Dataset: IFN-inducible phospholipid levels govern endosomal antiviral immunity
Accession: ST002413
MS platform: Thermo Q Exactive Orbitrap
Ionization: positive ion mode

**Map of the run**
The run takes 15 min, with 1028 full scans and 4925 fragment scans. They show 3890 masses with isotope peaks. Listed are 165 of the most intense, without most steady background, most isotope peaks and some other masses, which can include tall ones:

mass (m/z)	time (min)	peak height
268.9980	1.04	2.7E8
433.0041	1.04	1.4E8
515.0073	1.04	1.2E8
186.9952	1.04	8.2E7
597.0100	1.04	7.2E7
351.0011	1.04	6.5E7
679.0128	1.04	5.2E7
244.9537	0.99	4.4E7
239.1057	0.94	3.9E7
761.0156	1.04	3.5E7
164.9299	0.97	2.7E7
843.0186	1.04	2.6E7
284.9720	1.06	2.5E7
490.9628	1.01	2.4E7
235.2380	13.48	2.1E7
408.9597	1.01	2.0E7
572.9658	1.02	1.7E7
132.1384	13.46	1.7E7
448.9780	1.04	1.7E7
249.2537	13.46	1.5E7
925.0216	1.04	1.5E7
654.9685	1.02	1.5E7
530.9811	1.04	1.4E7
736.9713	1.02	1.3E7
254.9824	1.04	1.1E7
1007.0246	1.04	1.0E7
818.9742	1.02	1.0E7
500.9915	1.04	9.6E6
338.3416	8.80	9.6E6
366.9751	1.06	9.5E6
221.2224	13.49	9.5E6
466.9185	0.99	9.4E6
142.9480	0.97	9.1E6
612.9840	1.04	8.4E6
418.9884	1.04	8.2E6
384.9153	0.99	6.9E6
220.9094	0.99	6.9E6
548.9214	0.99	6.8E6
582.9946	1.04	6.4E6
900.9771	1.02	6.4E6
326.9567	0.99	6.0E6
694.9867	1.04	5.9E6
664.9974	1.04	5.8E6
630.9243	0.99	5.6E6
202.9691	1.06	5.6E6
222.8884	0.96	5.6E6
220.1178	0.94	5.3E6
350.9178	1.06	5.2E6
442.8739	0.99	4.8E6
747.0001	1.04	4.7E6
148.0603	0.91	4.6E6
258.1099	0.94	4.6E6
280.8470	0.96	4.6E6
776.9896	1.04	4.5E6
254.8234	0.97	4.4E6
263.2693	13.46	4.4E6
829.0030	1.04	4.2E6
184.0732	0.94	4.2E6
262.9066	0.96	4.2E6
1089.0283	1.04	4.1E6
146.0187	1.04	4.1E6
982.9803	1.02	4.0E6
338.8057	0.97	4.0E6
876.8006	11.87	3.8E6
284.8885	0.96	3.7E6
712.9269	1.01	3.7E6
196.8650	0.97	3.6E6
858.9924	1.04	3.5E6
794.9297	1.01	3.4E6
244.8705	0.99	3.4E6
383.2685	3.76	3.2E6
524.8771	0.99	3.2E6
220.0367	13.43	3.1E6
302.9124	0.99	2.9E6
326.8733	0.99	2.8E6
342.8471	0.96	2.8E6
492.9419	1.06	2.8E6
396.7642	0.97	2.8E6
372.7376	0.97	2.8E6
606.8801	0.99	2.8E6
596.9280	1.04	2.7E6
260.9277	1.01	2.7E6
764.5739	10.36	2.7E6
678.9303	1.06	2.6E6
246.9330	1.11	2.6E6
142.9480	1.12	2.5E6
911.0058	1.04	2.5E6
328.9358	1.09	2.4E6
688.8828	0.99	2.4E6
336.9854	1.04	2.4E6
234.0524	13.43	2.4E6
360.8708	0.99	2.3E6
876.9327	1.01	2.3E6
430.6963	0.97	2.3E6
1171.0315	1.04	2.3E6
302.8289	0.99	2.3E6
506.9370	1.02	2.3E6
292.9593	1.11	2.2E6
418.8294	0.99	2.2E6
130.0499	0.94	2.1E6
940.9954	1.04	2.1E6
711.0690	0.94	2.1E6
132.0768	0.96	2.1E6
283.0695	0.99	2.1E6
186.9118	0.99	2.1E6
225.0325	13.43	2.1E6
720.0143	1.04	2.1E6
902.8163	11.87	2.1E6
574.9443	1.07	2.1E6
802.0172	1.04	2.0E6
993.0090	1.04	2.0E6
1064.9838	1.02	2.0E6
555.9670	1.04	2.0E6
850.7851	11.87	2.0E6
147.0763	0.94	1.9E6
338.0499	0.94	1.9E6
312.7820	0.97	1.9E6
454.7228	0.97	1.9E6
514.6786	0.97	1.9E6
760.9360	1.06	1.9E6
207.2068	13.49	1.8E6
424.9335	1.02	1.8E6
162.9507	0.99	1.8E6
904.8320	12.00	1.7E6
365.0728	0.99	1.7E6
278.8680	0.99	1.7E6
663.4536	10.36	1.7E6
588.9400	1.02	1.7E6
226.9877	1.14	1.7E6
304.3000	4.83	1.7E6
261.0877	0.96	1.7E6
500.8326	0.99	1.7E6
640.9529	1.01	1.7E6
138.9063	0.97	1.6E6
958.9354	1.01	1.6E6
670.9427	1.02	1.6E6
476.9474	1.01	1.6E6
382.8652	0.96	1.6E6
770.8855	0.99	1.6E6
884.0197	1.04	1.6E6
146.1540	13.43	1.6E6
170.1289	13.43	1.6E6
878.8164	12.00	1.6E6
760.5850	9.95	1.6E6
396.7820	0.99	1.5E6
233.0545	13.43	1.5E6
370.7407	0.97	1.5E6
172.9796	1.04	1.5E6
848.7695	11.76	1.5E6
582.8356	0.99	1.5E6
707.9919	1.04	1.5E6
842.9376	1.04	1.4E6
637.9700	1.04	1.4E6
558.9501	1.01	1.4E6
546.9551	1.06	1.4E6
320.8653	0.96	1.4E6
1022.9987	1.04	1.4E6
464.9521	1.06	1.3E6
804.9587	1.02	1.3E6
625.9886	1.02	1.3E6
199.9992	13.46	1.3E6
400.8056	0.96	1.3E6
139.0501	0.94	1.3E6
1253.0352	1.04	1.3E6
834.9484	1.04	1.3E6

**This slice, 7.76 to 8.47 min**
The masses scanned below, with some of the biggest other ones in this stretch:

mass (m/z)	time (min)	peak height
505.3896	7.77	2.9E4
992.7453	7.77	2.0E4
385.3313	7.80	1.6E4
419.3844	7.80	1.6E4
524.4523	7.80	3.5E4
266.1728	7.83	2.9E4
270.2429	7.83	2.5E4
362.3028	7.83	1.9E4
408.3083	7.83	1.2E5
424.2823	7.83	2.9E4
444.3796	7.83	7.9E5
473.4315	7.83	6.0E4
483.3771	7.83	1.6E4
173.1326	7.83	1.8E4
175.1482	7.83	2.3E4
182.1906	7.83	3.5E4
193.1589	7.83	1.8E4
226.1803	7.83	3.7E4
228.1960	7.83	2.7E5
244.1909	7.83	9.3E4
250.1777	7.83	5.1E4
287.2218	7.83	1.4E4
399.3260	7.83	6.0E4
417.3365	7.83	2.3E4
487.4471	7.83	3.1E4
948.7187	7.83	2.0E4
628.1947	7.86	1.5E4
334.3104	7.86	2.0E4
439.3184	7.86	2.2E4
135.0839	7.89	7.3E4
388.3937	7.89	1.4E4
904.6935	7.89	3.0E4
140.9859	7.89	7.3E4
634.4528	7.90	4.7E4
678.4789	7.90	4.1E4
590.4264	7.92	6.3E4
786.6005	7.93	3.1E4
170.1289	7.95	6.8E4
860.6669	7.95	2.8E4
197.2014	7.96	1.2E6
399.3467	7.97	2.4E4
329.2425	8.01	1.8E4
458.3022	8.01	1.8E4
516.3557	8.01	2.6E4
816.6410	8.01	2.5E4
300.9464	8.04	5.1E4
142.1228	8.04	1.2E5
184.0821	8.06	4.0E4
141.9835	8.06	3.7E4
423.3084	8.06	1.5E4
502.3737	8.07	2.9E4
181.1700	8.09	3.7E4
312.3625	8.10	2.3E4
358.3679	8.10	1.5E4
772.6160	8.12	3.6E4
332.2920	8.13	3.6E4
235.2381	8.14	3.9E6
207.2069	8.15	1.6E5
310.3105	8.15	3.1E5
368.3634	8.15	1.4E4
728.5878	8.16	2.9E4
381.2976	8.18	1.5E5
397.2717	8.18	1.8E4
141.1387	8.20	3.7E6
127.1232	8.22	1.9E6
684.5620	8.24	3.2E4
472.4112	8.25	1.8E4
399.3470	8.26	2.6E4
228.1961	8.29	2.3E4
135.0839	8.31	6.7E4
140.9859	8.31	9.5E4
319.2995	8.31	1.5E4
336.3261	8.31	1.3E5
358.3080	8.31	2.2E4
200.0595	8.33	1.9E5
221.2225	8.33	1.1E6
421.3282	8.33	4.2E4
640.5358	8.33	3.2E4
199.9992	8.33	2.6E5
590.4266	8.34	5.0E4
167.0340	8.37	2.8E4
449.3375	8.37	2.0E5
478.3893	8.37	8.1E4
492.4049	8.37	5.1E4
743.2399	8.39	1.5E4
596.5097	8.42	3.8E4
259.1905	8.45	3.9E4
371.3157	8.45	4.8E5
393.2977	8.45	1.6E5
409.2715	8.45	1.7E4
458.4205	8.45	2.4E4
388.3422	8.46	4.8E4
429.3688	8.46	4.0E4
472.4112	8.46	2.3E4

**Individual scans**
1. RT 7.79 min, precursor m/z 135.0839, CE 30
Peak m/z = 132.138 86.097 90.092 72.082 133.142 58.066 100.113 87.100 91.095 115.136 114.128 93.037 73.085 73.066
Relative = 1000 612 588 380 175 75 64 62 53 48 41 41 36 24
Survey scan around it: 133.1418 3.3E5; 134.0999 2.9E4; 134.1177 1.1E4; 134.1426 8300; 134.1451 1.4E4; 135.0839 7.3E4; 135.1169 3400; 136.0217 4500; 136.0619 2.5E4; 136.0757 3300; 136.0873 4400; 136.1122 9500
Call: Unknown.

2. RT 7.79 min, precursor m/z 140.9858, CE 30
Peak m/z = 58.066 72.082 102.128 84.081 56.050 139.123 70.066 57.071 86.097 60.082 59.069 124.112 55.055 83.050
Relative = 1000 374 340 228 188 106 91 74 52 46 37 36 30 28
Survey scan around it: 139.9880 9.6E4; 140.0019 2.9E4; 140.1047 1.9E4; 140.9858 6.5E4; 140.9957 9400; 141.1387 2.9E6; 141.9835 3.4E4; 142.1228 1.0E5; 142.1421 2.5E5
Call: Not annotated. The spectrum may be mixed.

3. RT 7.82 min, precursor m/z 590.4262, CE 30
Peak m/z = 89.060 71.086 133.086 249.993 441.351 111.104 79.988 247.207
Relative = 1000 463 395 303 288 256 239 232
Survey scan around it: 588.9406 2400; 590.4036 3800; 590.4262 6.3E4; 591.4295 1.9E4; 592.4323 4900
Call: Best ion formula, uncertain: C31H60NO9+. Confidence 0.82. Class: Phenol ethers.
Peaks: 71.086: C5H11+; 247.207: C17H27O+

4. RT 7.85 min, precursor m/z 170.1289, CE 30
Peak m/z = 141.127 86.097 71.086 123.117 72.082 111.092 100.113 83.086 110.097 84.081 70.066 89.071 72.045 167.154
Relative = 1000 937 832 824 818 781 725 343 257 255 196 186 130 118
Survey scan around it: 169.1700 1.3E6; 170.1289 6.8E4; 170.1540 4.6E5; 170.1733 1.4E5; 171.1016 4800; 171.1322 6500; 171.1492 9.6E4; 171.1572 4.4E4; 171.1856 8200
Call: Best ion formula, uncertain: C8H16N3O+. Confidence 0.59. The spectrum may be mixed.
Peaks: 70.066: C4H8N+ loss of C4H8N2O; 71.086: C5H11+ loss of C3H5N3O; 72.045: C3H6NO+ loss of C5H10N2; 72.082: C4H10N+ loss of C4H6N2O; 83.086: C6H11+ loss of C2H5N3O; 84.081: C5H10N+ loss of C3H6N2O; 86.097: C5H12N+ loss of C3H4N2O; 89.071: C3H9N2O+ loss of C5H7N; 100.113: C6H14N+ loss of C2H2N2O; 110.097: C7H12N+ loss of CH4N2O; 111.092: C6H11N2+ loss of C2H5NO

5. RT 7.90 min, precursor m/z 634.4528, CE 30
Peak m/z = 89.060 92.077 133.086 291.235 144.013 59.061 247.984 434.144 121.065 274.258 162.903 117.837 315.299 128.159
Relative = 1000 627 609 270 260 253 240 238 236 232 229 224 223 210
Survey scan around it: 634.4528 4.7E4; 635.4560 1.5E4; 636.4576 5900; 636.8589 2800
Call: Nonoxynol-9, CCCCCCCCCc1ccc(OCCOCCOCCOCCOCCOCCOCCOCCOCCO)cc1 or a close isomer (C33H60O10, [M+NH4]+). Much of the strong signal is not assigned to this ion.

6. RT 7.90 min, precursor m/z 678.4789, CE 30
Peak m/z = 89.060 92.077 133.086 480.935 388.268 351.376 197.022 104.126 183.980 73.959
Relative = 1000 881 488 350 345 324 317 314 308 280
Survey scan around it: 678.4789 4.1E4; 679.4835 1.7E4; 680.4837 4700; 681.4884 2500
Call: [M+NH4]+ of C35H64O11; best candidate, uncertain: CCCCCCCCCc1ccc(OCCOCCOCCOCCOCCOCCOCCOCCOCCOCCO)cc1. Much of the strong signal is not assigned to this ion.

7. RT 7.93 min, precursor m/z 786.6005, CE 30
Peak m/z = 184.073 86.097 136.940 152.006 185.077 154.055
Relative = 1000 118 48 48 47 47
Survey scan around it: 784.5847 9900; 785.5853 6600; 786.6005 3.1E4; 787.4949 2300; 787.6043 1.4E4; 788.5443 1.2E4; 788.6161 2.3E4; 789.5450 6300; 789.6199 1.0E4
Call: Fragments are those of a phosphatidylcholine. Mass fits PC 36:2, C44H84NO8P, as [M+H]+.
Peaks: 86.097: C5H12N+; 184.073: C5H15NO4P+

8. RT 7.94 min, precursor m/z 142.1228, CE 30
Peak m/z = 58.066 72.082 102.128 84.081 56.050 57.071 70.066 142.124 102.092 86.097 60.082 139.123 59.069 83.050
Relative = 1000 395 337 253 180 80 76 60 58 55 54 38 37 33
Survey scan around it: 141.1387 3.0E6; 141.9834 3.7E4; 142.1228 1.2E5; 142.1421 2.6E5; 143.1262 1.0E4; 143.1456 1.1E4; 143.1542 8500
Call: Likely formula C8H15NO ([M+H]+, ion C8H16NO+). Confidence 0.80. The spectrum may be mixed.
Peaks: 56.050: C3H6N+ loss of C5H10O; 57.071: C4H9+ loss of C4H7NO; 58.066: C3H8N+ loss of C5H8O; 60.082: C3H10N+ loss of C5H6O; 70.066: C4H8N+ loss of C4H8O; 72.082: C4H10N+ loss of C4H6O; 84.081: C5H10N+ loss of C3H6O; 86.097: C5H12N+ loss of C3H4O; 102.092: C5H12NO+ loss of C3H4; 142.124: C8H16NO+ (precursor)

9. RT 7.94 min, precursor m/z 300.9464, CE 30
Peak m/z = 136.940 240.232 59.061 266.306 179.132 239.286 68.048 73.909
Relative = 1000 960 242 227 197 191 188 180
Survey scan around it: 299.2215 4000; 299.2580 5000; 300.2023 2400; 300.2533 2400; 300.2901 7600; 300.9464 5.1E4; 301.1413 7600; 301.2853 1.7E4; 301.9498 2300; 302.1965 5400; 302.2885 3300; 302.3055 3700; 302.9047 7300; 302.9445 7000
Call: Reads as salt cluster ion (C4H9O8PNa2K+). This scan alone may not settle the call. Confidence 0.81.

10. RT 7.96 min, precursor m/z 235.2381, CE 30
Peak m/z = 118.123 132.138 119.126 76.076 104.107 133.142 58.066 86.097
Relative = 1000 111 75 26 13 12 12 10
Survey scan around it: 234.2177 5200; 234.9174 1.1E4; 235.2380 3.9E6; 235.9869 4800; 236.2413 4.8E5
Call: Best ion formula, uncertain: C12H31N2O2+. The call may need more than this one scan. Confidence 0.67.
Peaks: 118.123: C6H16NO+ loss of C6H15NO; 132.138: C7H18NO+ loss of C5H13NO

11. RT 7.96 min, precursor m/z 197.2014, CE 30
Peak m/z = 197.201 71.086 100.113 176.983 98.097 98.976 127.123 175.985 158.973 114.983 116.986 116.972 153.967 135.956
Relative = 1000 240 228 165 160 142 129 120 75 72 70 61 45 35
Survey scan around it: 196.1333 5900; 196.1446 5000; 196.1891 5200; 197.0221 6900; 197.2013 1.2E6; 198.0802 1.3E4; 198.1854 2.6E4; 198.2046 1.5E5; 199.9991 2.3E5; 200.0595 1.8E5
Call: Best ion formula, uncertain: C12H25N2+. The call may need more than this one scan.

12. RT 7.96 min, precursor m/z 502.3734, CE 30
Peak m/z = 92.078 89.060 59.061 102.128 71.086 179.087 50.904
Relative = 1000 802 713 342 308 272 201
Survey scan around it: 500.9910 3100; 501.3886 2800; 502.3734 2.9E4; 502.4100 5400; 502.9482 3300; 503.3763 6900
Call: Best ion formula, uncertain: C27H52NO7+. This scan alone may not settle the call. Much of the strong signal is not assigned to this ion.

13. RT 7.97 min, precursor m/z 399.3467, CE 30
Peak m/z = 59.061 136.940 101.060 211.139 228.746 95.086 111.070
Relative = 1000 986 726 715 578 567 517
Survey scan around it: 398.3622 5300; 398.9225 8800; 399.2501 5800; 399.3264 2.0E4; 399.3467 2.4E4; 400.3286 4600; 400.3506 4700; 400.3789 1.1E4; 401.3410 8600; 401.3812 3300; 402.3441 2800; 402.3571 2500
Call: Best ion formula, uncertain: C24H47O4+. Much of the strong signal is not assigned to this ion. The spectrum may be mixed.

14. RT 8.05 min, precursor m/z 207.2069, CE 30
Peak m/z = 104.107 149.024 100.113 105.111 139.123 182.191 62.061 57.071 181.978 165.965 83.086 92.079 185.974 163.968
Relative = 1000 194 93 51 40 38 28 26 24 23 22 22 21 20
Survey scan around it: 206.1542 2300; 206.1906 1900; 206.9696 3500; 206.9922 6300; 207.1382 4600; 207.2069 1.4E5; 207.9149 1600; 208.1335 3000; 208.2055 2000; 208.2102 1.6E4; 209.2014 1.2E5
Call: The ion at 104.107 would be the monomer if this is a proton-bound dimer. Fragments with one fitting formula: 104.107 C5H14NO+. Possible markers: 104.107 (choline).

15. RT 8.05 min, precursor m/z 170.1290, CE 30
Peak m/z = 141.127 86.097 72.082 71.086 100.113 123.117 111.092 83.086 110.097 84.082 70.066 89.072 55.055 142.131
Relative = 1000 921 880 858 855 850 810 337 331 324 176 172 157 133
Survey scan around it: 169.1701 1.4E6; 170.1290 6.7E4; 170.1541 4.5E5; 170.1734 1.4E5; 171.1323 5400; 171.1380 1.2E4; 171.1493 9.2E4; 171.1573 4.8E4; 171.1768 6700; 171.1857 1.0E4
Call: Best ion formula, uncertain: C8H16N3O+. Confidence 0.59. The spectrum may be mixed.
Peaks: 55.055: C4H7+ loss of C4H9N3O; 70.066: C4H8N+ loss of C4H8N2O; 71.086: C5H11+ loss of C3H5N3O; 72.082: C4H10N+ loss of C4H6N2O; 83.086: C6H11+ loss of C2H5N3O; 84.082: C5H10N+ loss of C3H6N2O; 86.097: C5H12N+ loss of C3H4N2O; 89.072: C3H9N2O+ loss of C5H7N; 100.113: C6H14N+ loss of C2H2N2O; 110.097: C7H12N+ loss of CH4N2O; 111.092: C6H11N2+ loss of C2H5NO

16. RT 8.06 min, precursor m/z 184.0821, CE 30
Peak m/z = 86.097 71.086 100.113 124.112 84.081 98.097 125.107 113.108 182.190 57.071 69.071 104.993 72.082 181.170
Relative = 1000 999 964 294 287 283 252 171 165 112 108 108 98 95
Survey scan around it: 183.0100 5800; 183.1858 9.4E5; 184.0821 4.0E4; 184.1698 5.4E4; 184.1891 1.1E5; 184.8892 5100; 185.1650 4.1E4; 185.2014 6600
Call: Fragments with one fitting formula: 113.108 C6H13N2+. The spectrum may be mixed.

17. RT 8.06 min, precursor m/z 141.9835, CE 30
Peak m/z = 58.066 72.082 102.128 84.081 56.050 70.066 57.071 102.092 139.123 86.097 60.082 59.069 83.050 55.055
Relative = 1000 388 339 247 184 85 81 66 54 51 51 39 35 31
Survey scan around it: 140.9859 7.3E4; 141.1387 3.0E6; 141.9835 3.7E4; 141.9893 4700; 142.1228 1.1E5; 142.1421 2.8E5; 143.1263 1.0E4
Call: No annotation. The spectrum may be mixed.

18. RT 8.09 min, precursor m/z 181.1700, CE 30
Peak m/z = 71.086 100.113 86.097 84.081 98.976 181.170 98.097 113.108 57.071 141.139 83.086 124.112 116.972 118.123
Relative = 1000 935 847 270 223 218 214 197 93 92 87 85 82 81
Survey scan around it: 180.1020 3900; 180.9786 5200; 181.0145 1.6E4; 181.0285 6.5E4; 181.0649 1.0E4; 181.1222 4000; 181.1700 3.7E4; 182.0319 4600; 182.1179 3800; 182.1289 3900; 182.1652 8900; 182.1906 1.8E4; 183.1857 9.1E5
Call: The ion is C11H21N2+. Confidence 0.93.
Peaks: 57.071: C4H9+ loss of C7H12N2; 71.086: C5H11+ loss of C6H10N2; 83.086: C6H11+ loss of C5H10N2; 84.081: C5H10N+ loss of C6H11N; 86.097: C5H12N+ loss of C6H9N; 98.097: C6H12N+ loss of C5H9N; 100.113: C6H14N+ loss of C5H7N; 113.108: C6H13N2+ loss of C5H8; 124.112: C8H14N+ loss of C3H7N; 141.139: C8H17N2+ loss of C3H4; 181.170: C11H21N2+ (precursor)

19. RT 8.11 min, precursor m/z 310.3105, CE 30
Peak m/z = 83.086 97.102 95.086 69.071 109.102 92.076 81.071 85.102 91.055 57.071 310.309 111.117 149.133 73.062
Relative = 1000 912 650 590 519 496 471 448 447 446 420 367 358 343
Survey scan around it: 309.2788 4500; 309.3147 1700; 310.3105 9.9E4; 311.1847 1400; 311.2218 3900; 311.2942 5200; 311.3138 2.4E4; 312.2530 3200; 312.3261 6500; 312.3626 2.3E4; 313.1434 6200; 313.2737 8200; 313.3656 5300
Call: Tentatively the lipid FA 20:1 amide (C20H39NO, [M+H]+). Confidence 0.64.
Peaks: 57.071: C4H9+; 69.071: C5H9+; 81.071: C6H9+; 83.086: C6H11+; 85.102: C6H13+; 91.055: C7H7+; 95.086: C7H11+; 97.102: C7H13+; 109.102: C8H13+; 111.117: C8H15+ loss of C12H25NO; 149.133: C11H17+; 310.309: C20H40NO+ (precursor)

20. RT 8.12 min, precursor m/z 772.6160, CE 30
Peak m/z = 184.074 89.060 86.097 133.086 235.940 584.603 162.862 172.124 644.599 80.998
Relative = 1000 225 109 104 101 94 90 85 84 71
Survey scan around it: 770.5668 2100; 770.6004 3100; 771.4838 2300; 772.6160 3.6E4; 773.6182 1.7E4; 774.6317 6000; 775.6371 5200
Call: Fragments with one fitting formula: 133.086 C6H13O3+, 89.060 C4H9O2+, 86.097 C5H12N+. Possible markers: 89.060 (polyethylene glycol unit).

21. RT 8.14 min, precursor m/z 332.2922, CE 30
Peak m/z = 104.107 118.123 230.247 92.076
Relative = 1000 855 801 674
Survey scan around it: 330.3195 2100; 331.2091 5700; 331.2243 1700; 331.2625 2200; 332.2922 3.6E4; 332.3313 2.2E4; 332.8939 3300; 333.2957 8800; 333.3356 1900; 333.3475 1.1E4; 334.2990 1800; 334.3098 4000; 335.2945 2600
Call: Elutes with scan 19, and the two masses fit one molecule, C20H39NO, as [M+H]+ there and [M+Na]+ here. Tentatively the lipid FA 20:1 amide (C20H39NO, [M+Na]+). Another ion of the same compound would help confirm this. Confidence 0.60.
Peaks: 104.107: C5H14NO+; 118.123: C6H16NO+

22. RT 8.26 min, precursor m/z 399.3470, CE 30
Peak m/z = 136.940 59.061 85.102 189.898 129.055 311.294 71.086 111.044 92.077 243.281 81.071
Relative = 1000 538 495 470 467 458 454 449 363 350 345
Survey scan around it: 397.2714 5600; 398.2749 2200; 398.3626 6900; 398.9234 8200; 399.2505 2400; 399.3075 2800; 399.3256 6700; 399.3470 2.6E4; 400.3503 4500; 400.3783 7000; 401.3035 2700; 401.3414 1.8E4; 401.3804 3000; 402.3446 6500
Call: The ion is C24H47O4+. This scan alone may not settle the call. Much of the strong signal is not assigned to this ion.

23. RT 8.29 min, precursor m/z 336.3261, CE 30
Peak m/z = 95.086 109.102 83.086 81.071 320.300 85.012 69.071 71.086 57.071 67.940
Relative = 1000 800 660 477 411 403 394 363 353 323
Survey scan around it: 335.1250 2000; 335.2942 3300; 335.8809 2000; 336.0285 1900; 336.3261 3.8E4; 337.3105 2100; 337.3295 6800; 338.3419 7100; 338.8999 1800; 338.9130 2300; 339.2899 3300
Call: The ion is C22H42NO+. Confidence 0.95.
Peaks: 57.071: C4H9+; 69.071: C5H9+; 71.086: C5H11+; 81.071: C6H9+; 83.086: C6H11+; 95.086: C7H11+; 109.102: C8H13+

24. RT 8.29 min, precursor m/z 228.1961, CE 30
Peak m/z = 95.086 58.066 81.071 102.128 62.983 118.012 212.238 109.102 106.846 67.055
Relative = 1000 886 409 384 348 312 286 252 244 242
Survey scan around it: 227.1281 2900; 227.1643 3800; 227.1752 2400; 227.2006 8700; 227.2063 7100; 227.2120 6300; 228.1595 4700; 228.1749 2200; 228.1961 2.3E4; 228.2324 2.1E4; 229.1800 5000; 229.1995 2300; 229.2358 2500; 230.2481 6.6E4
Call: Best ion formula, uncertain: C13H26NO2+. Confidence 0.90. The spectrum may be mixed.
Peaks: 58.066: C3H8N+ loss of C10H18O2; 67.055: C5H7+ loss of C8H19NO2; 81.071: C6H9+ loss of C7H17NO2; 95.086: C7H11+ loss of C6H15NO2; 102.128: C6H16N+ loss of C7H10O2; 109.102: C8H13+ loss of C5H13NO2

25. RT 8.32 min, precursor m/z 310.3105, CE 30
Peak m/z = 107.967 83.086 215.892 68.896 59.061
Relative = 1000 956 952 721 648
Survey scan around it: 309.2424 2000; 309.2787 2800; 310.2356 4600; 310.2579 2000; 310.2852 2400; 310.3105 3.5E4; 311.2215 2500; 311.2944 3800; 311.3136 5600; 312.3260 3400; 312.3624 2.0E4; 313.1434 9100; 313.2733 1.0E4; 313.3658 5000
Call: Best ion formula, uncertain: C20H40NO+. Much of the strong signal is not assigned to this ion.

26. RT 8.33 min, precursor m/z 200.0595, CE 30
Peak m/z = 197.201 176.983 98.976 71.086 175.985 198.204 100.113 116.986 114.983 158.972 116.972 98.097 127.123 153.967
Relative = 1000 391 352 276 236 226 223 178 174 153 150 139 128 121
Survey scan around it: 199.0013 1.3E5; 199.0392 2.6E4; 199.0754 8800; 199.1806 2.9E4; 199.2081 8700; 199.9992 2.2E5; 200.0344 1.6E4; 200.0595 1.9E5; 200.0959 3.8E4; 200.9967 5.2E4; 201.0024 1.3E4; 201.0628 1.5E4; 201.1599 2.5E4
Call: Fragments with one fitting formula: 71.086 C5H11+. The spectrum may be mixed.

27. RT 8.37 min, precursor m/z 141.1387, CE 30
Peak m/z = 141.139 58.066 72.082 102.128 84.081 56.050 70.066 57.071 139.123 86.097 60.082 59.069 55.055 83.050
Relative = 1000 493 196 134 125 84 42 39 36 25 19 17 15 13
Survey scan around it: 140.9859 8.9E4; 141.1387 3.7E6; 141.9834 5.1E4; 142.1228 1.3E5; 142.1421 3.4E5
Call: Likely formula C8H16N2 ([M+H]+, ion C8H17N2+). Confidence 0.72.
Peaks: 56.050: C3H6N+ loss of C5H11N; 57.071: C4H9+ loss of C4H8N2; 58.066: C3H8N+ loss of C5H9N; 70.066: C4H8N+ loss of C4H9N; 72.082: C4H10N+ loss of C4H7N; 84.081: C5H10N+ loss of C3H7N; 86.097: C5H12N+ loss of C3H5N; 102.128: C6H16N+ loss of C2HN; 141.139: C8H17N2+ (precursor)

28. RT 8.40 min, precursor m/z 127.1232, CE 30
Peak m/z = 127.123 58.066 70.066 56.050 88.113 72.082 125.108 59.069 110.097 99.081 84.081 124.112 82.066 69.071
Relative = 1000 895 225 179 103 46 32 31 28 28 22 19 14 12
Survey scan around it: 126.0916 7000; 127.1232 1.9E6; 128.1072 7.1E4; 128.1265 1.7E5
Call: Likely formula C7H14N2 ([M+H]+, ion C7H15N2+). Confidence 0.71.
Peaks: 56.050: C3H6N+ loss of C4H9N; 58.066: C3H8N+ loss of C4H7N; 70.066: C4H8N+ loss of C3H7N; 72.082: C4H10N+ loss of C3H5N; 88.113: C5H14N+ loss of C2HN; 127.123: C7H15N2+ (precursor)

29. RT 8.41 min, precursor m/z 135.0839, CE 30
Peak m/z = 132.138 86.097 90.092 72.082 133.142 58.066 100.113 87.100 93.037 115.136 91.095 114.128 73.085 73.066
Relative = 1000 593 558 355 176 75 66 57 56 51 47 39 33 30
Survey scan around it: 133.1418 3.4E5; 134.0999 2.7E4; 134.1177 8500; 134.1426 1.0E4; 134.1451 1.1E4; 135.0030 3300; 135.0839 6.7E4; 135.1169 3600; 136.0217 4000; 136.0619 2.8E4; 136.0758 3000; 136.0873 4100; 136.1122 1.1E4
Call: Not annotated.

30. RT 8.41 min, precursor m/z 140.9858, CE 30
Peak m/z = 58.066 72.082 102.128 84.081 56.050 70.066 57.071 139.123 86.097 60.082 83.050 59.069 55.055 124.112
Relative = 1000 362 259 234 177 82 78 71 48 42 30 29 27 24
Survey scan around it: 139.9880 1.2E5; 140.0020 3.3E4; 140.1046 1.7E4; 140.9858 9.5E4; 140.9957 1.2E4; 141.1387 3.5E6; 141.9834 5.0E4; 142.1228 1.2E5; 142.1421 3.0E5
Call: No annotation. The spectrum may be mixed.

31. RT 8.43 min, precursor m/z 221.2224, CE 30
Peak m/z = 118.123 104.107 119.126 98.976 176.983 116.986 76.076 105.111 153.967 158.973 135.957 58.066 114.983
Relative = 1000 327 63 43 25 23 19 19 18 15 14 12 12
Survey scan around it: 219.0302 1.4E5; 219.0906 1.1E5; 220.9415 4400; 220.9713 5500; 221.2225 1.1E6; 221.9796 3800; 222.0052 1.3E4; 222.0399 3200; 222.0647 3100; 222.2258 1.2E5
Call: Fragments with one fitting formula: 118.123 C6H16NO+, 104.107 C5H14NO+. Possible markers: 104.107 (choline).

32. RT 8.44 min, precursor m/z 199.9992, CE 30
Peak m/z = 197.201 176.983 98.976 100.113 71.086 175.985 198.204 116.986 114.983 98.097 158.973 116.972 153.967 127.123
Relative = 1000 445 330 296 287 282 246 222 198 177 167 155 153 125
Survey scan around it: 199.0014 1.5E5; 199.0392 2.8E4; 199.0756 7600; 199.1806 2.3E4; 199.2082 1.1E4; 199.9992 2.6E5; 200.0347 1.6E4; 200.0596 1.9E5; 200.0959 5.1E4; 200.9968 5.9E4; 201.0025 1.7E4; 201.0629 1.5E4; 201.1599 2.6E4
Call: Unknown. The spectrum may be mixed.

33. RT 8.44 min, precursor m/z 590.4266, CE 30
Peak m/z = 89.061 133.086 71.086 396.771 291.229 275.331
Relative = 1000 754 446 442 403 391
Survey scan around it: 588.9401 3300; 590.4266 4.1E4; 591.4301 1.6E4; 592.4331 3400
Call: Likely CCCCCCCCCc1ccc(OCCOCCOCCOCCOCCOCCOCCOCCO)cc1 (C31H56O9, [M+NH4]+). Confidence 0.70. Class: Phenol ethers.
Peaks: 71.086: C5H11+
Possible structures for C31H56O9 [M+NH4]+ (probability): CCCCCCCCCc1ccc(OCCOCCOCCOCCOCCOCCOCCOCCO)cc1, p=0.70; other, p=0.30

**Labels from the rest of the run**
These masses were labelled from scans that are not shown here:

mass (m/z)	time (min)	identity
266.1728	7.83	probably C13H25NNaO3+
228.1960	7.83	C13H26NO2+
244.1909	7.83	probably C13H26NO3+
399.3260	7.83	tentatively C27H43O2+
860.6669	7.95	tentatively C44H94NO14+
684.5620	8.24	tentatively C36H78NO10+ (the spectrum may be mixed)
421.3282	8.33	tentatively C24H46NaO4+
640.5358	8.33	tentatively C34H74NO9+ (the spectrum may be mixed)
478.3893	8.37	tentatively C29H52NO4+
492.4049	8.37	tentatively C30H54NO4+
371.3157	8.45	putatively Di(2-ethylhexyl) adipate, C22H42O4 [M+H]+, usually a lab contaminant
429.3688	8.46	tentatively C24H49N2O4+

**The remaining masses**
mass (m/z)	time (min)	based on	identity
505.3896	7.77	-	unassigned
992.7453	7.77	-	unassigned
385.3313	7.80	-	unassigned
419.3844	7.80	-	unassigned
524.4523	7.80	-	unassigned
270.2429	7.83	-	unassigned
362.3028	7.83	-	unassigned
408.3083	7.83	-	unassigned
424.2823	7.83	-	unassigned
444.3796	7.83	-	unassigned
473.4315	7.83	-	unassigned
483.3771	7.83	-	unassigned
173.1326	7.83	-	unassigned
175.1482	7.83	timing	probably [M+H-2H2O]+ of the molecule that gives 228.1960 (C13H22O2)
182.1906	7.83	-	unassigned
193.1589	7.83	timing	probably [M+H-H2O]+ of the molecule that gives 228.1960 (C13H22O2)
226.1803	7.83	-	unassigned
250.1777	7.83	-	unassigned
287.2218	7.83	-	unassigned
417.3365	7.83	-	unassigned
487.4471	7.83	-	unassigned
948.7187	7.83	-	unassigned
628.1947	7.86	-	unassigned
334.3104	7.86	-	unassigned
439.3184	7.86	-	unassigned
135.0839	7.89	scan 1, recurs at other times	unassigned (perhaps background, or a peak's tail)
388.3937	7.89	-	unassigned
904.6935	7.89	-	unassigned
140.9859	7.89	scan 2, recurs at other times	unassigned (perhaps background, or a peak's tail)
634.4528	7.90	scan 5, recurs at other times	likely Nonoxynol-9 or an isomer, C33H60O10 [M+NH4]+ (the spectrum may be mixed), usually a lab contaminant (perhaps background, or a peak's tail)
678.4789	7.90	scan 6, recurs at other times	tentatively CCCCCCCCCc1ccc(OCCOCCOCCOCCOCCOCCOCCOCCOCCOCCO)cc1, C35H64O11 [M+NH4]+ (the spectrum may be mixed), usually a lab contaminant (perhaps background, or a peak's tail)
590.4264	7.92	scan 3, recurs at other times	tentatively C31H60NO9+ (perhaps background, or a peak's tail)
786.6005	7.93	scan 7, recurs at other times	PC 36:2, C44H84NO8P [M+H]+ (perhaps background, or a peak's tail)
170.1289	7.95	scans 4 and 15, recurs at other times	tentatively C8H16N3O+ (the spectrum may be mixed) (perhaps background, or a peak's tail)
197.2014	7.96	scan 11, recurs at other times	tentatively C12H25N2+ (perhaps background, or a peak's tail)
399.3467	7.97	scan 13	tentatively C24H47O4+ (the spectrum may be mixed)
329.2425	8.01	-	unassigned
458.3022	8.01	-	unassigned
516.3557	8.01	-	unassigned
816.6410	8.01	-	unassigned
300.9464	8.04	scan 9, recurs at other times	probably a salt cluster ion (perhaps background, or a peak's tail)
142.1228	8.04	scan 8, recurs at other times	probably C8H15NO [M+H]+ (the spectrum may be mixed) (perhaps background, or a peak's tail)
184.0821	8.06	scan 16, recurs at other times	unassigned (perhaps background, or a peak's tail)
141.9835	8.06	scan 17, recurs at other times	unassigned (perhaps background, or a peak's tail)
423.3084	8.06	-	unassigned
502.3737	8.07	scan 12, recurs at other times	tentatively C27H52NO7+ (the spectrum may be mixed) (perhaps background, or a peak's tail)
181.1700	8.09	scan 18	C11H21N2+
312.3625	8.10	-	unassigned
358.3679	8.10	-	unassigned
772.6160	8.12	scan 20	unassigned
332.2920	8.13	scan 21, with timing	probably [M+Na]+ of the molecule that gives 310.3105 (tentatively FA 20:1 amide)
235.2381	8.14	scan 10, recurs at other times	tentatively C12H31N2O2+ (perhaps background, or a peak's tail)
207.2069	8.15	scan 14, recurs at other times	unassigned (perhaps background, or a peak's tail)
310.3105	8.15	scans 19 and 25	tentatively FA 20:1 amide, C20H39NO [M+H]+
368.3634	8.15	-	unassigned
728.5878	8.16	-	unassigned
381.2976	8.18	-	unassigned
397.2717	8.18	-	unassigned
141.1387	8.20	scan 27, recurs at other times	probably C8H16N2 [M+H]+ (perhaps background, or a peak's tail)
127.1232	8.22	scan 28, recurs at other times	probably C7H14N2 [M+H]+ (perhaps background, or a peak's tail)
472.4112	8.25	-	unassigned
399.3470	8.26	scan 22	probably C24H47O4+ (the spectrum may be mixed)
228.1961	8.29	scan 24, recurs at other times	tentatively C13H26NO2+ (the spectrum may be mixed) (perhaps background, or a peak's tail)
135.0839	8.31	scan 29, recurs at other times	unassigned (perhaps background, or a peak's tail)
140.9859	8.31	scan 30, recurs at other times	unassigned (perhaps background, or a peak's tail)
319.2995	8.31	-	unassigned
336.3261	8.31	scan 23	C22H42NO+
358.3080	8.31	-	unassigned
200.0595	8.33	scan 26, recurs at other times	unassigned (perhaps background, or a peak's tail)
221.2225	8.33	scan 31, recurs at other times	unassigned (perhaps background, or a peak's tail)
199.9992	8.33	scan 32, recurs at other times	unassigned (perhaps background, or a peak's tail)
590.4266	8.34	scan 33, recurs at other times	likely CCCCCCCCCc1ccc(OCCOCCOCCOCCOCCOCCOCCOCCO)cc1, C31H56O9 [M+NH4]+, usually a lab contaminant (perhaps background, or a peak's tail)
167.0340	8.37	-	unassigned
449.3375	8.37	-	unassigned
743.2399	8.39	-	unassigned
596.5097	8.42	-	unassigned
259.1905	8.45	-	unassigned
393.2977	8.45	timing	probably [M+Na]+ of the molecule that gives 371.3157 (putatively Di(2-ethylhexyl) adipate), usually a lab contaminant
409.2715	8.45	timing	probably [M+K]+ of the molecule that gives 371.3157 (putatively Di(2-ethylhexyl) adipate), usually a lab contaminant
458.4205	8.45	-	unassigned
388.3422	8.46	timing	probably [M+NH4]+ of the molecule that gives 371.3157 (putatively Di(2-ethylhexyl) adipate), usually a lab contaminant
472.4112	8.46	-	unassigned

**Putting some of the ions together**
- At 7.83 min, 3 masses probably come from one molecule, C13H22O2: 228.1960 [M+NH4]+, 193.1589 [M+H-H2O]+ and 175.1482 [M+H-2H2O]+.
- At 8.15 min, 2 masses probably come from one molecule, tentatively FA 20:1 amide (C20H39NO): 310.3105 [M+H]+ and 332.2920 [M+Na]+.
- At 8.45 min, 4 masses probably come from one molecule, putatively Di(2-ethylhexyl) adipate (C22H42O4), usually a lab contaminant: 371.3157 [M+H]+, 393.2977 [M+Na]+, 388.3422 [M+NH4]+ and 409.2715 [M+K]+.